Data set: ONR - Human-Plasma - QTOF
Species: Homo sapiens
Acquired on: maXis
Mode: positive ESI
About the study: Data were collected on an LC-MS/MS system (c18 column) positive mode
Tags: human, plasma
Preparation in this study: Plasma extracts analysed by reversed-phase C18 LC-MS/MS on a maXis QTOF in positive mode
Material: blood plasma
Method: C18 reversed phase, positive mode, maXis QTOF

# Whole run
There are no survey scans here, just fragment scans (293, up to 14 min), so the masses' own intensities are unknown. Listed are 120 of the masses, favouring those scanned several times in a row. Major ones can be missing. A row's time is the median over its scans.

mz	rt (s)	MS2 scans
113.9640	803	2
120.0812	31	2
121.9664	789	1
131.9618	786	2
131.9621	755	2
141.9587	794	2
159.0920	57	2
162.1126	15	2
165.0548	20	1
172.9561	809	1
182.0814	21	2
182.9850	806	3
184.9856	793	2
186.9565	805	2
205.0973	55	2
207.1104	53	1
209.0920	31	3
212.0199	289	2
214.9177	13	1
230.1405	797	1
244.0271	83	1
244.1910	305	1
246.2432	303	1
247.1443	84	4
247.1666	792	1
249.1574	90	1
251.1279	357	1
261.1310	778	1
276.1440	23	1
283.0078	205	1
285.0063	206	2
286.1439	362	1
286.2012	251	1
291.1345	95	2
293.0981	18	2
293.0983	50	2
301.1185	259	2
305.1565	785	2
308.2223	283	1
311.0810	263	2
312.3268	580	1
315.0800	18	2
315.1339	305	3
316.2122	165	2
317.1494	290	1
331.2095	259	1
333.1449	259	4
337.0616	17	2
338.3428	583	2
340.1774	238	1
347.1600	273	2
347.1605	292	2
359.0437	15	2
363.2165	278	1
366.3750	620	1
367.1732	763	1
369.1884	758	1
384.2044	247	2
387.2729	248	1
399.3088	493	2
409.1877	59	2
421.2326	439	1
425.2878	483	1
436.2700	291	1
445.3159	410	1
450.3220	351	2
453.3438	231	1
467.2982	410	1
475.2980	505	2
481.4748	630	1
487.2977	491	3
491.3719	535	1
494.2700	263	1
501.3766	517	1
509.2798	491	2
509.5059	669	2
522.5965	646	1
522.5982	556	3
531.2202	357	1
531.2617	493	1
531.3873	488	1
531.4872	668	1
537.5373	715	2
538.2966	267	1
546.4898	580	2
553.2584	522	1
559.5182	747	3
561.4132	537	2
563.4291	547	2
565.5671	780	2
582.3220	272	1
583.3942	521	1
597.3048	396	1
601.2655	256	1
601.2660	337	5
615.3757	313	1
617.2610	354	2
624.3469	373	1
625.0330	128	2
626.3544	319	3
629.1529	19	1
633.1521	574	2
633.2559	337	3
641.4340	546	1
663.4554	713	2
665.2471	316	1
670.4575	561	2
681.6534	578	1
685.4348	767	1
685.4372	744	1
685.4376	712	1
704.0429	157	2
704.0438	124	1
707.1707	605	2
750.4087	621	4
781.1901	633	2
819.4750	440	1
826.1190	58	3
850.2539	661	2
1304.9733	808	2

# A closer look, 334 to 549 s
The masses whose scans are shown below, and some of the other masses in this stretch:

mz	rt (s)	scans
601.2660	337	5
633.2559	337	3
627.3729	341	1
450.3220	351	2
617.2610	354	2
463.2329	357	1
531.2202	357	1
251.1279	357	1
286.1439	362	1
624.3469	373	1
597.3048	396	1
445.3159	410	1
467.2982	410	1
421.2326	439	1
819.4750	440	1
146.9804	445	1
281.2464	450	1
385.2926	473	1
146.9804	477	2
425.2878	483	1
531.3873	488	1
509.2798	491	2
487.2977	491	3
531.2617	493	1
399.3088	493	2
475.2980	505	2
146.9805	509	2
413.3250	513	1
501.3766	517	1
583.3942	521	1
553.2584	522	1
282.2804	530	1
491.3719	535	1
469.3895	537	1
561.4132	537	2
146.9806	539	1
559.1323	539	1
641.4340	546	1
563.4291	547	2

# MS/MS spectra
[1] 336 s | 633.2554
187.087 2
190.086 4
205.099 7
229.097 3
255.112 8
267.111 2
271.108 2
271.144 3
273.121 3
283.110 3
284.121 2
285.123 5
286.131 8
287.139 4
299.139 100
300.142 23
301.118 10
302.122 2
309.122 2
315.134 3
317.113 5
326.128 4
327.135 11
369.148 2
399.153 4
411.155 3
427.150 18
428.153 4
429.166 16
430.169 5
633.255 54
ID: Tentative composition C33H37N4O9+.
Peak assignments:
- 190.086 C11H12NO2+
- 255.112 C15H15N2O2+
- 285.123 C16H17N2O3+
- 299.139 C17H19N2O3+
- 301.118 C16H17N2O4+
- 317.113 C16H17N2O5+
- 327.135 C18H19N2O4+
- 427.150 C22H23N2O7+
- 429.166 C22H25N2O7+
- 633.255 C33H37N4O9+ (precursor)

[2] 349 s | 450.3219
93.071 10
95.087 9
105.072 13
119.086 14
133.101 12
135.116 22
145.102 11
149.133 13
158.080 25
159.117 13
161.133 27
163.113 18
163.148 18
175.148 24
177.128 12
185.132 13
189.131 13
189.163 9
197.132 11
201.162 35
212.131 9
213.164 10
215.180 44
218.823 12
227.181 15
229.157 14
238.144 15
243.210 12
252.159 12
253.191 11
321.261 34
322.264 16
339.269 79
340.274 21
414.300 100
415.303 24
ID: Likely Glycoursodeoxycholic acid, CC(CCC(=O)NCC(=O)O)C1CCC2C3C(O)CC4CC(O)CCC4(C)C3CCC12C (C26H43NO5, [M+H]+). Likely class: Steroids and steroid derivatives.
Peak assignments:
- 93.071 C7H9+
- 119.086 C9H11+
- 133.101 C10H13+
- 135.116 C10H15+
- 145.102 C11H13+
- 149.133 C11H17+
- 159.117 C12H15+
- 161.133 C12H17+
- 163.113 C11H15O+
- 163.148 C12H19+
- 175.148 C13H19+
- 177.128 C12H17O+
- 189.163 C14H21+
- 213.164 C16H21+
- 215.180 C16H23+
- 238.144 C13H20NO3+
- 252.159 C14H22NO3+
- 339.269 C24H35O+
- 414.300 C26H40NO3+
Candidates for C26H43NO5 [M+H]+, with the chance of each:
- 82% Glycoursodeoxycholic acid, CC(CCC(=O)NCC(=O)O)C1CCC2C3C(O)CC4CC(O)CCC4(C)C3CCC12C
- 3% glycodeoxycholic acid, CC(CCC(=O)NCC(=O)O)C1CCC2C3CCC4CC(O)CCC4(C)C3CC(O)C12C
- 15% other

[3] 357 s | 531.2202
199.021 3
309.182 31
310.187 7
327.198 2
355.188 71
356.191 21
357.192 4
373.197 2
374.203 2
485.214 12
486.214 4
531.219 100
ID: Ion C26H36NaO10+, likely [M+Na]+ of C26H36O10; structure open.
Peak assignments:
- 199.021 C6H8NaO6+
- 309.182 C19H26NaO2+
- 355.188 C20H28NaO4+
- 531.219 C26H36NaO10+ (precursor)

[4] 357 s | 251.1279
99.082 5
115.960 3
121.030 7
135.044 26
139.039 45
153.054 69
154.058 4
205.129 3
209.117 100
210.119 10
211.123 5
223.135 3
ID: Tentative composition C14H19O4+. The call may need more than this one scan.
Peak assignments:
- 121.030 C7H5O2+
- 135.044 C8H7O2+
- 139.039 C7H7O3+
- 153.054 C8H9O3+
- 209.117 C12H17O3+

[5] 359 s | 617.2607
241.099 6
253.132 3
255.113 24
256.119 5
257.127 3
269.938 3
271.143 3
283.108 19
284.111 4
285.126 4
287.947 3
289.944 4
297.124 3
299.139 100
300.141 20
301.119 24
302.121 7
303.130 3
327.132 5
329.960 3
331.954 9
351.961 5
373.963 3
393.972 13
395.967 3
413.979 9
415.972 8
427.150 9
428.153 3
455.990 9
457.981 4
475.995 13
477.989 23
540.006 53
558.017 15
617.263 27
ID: Ion C33H37N4O8+, likely [M+H]+ of C33H36N4O8; structure open. Likely class: Tetrapyrroles and derivatives.
Peak assignments:
- 255.113 C15H15N2O2+
- 283.108 C16H15N2O3+
- 299.139 C17H19N2O3+
- 301.119 C16H17N2O4+
- 427.150 C22H23N2O7+
- 617.263 C33H37N4O8+ (precursor)

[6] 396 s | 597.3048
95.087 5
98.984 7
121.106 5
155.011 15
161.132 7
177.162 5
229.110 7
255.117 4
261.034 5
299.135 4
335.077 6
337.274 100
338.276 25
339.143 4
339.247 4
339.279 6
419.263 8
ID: Tentatively the lipid LPI 18:2 (C27H49O12P, [M+H]+).
Peak assignments:
- 98.984 H4O4P+
- 155.011 C3H8O5P+
- 255.117 C20H15+
- 337.274 C21H37O3+

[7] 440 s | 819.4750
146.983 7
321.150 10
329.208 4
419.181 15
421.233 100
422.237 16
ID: Tentative composition C36H78NaO14P2+.
Peak assignments:
- 321.150 C21H21O3+
- 421.233 C18H39NaO7P+

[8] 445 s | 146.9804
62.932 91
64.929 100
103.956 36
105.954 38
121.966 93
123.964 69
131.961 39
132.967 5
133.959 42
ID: Likely inorganic or metal-containing ion.

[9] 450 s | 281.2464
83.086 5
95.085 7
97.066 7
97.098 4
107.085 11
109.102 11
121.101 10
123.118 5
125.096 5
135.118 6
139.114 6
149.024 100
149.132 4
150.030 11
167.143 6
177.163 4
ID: Low-mass fragments fit 167.143 C11H19O+, 109.102 C8H13+. Formula: undetermined. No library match.

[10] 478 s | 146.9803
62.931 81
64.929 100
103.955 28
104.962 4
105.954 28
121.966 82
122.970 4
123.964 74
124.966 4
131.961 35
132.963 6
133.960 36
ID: Likely inorganic or metal-containing ion.

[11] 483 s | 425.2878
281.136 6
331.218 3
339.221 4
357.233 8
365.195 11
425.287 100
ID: Tentative composition C22H42NaO6+. This scan alone may not settle the call.

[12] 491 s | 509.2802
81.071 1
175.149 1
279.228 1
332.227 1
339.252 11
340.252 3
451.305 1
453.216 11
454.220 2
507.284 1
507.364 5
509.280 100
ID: Tentative composition C29H43NaO4P+. This ion alone may not settle the call.

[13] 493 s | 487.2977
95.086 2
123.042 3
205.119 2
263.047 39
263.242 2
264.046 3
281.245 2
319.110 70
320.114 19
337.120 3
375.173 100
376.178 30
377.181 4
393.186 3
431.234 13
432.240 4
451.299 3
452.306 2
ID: Tentatively CC(C)(C)c1cc2c(c(C(C)(C)C)c1)OP(=O)(O)Oc1c(cc(C(C)(C)C)cc1C(C)(C)C)C2 (C29H43O4P, [M+H]+). Likely class: Organic phosphoric acids and derivatives.
Peak assignments:
- 263.047 C13H12O4P+
- 319.110 C17H20O4P+
- 375.173 C21H28O4P+
- 431.234 C25H36O4P+
Candidates for C29H43O4P [M+H]+, with the chance of each:
- 52% CC(C)(C)c1cc2c(c(C(C)(C)C)c1)OP(=O)(O)Oc1c(cc(C(C)(C)C)cc1C(C)(C)C)C2
- 4% CC(C)(C)c1ccc2c(C(C)(C)C)c1Cc1c(C(C)(C)C)ccc(c1C(C)(C)C)OP(=O)(O)O2
- 4% COP1(=O)Oc2c(cc(C(C)(C)C)cc2C(C)(C)C)-c2cc(C(C)(C)C)cc(C(C)(C)C)c2O1
- 4% CC(C)(C)c1cc2c(c(C(C)(C)C)c1)Cc1c(cc(C(C)(C)C)cc1C(C)(C)C)OP(=O)(O)O2
- 36% other

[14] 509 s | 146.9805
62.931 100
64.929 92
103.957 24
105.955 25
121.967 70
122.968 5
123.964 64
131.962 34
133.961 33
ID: Likely inorganic or metal-containing ion.

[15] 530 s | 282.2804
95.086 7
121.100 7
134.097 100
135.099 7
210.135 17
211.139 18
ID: Low-mass fragments fit 95.086 C7H11+. Formula: undetermined. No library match.

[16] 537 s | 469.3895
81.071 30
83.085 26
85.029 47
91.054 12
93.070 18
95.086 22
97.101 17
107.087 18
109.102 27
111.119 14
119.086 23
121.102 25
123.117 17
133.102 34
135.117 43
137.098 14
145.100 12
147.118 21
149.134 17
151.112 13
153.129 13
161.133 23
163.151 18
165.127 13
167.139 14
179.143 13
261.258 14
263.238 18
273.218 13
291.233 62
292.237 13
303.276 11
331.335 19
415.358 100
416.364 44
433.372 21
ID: Tentative composition C28H53O5+. This scan alone may not settle the call.
Peak assignments:
- 81.071 C6H9+
- 83.085 C6H11+
- 85.029 C4H5O2+
- 91.054 C7H7+
- 93.070 C7H9+
- 95.086 C7H11+
- 97.101 C7H13+
- 109.102 C8H13+
- 119.086 C9H11+
- 121.102 C9H13+
- 123.117 C9H15+
- 133.102 C10H13+
- 135.117 C10H15+
- 147.118 C11H15+
- 151.112 C10H15O+
- 161.133 C12H17+
- 165.127 C11H17O+
- 179.143 C12H19O+
- 261.258 C19H33+
- 415.358 C28H47O2+

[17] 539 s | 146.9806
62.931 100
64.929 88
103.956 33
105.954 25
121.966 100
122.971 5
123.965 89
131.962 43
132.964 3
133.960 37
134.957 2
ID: Likely inorganic or metal-containing ion.

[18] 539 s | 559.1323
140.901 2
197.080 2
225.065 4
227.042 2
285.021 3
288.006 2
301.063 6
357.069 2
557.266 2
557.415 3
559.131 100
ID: Likely siloxane background ion. This scan alone may not settle the call.

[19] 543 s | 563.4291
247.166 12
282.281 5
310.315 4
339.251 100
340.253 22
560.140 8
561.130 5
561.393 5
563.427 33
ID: Ion C32H60NaO6+, likely [M+Na]+ of C32H60O6; structure open. This scan alone may not settle the call.
Peak assignments:
- 247.166 C14H24NaO2+
- 339.251 C18H36NaO4+
- 563.427 C32H60NaO6+ (precursor)

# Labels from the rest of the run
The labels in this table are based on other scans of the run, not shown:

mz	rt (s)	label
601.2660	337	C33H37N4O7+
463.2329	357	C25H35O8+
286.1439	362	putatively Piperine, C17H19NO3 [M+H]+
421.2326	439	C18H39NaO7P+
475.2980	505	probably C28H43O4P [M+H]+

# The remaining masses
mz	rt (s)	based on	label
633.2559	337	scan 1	tentatively C33H37N4O9+
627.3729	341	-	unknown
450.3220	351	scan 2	likely Glycoursodeoxycholic acid, C26H43NO5 [M+H]+
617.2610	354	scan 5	probably C33H36N4O8 [M+H]+
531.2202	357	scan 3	probably C26H36O10 [M+Na]+
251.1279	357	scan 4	tentatively C14H19O4+
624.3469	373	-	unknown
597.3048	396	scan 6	tentatively LPI 18:2, C27H49O12P [M+H]+
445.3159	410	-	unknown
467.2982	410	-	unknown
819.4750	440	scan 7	tentatively C36H78NaO14P2+
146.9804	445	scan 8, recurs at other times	probably an inorganic or metal-containing ion (perhaps background, or a peak's tail)
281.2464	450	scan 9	unknown
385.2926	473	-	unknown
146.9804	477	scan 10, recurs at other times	probably an inorganic or metal-containing ion (perhaps background, or a peak's tail)
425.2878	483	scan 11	tentatively C22H42NaO6+
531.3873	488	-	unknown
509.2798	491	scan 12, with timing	probably [M+Na]+ of the molecule that gives 487.2977 (C29H43O4P), usually a lab contaminant
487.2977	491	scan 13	tentatively CC(C)(C)c1cc2c(c(C(C)(C)C)c1)OP(=O)(O)Oc1c(cc(C(C)(C)C)cc1C(C)(C)C)C2, C29H43O4P [M+H]+, usually a lab contaminant
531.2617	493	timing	probably [M+2Na-H]+ of the molecule that gives 487.2977 (C29H43O4P), usually a lab contaminant
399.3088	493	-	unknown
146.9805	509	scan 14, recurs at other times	probably an inorganic or metal-containing ion (perhaps background, or a peak's tail)
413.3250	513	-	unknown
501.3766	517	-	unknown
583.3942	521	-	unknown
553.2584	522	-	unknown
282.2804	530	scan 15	unknown
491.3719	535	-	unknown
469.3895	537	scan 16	tentatively C28H53O5+
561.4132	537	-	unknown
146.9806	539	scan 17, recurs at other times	probably an inorganic or metal-containing ion (perhaps background, or a peak's tail)
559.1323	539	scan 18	probably a siloxane background ion
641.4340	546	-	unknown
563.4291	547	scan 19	probably C32H60O6 [M+Na]+

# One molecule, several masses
- At 491 s, 3 masses probably come from one molecule, tentatively CC(C)(C)c1cc2c(c(C(C)(C)C)c1)OP(=O)(O)Oc1c(cc(C(C)(C)C)cc1C(C)(C)C)C2 (C29H43O4P), usually a lab contaminant: 487.2977 [M+H]+, 509.2798 [M+Na]+ and 531.2617 [M+2Na-H]+.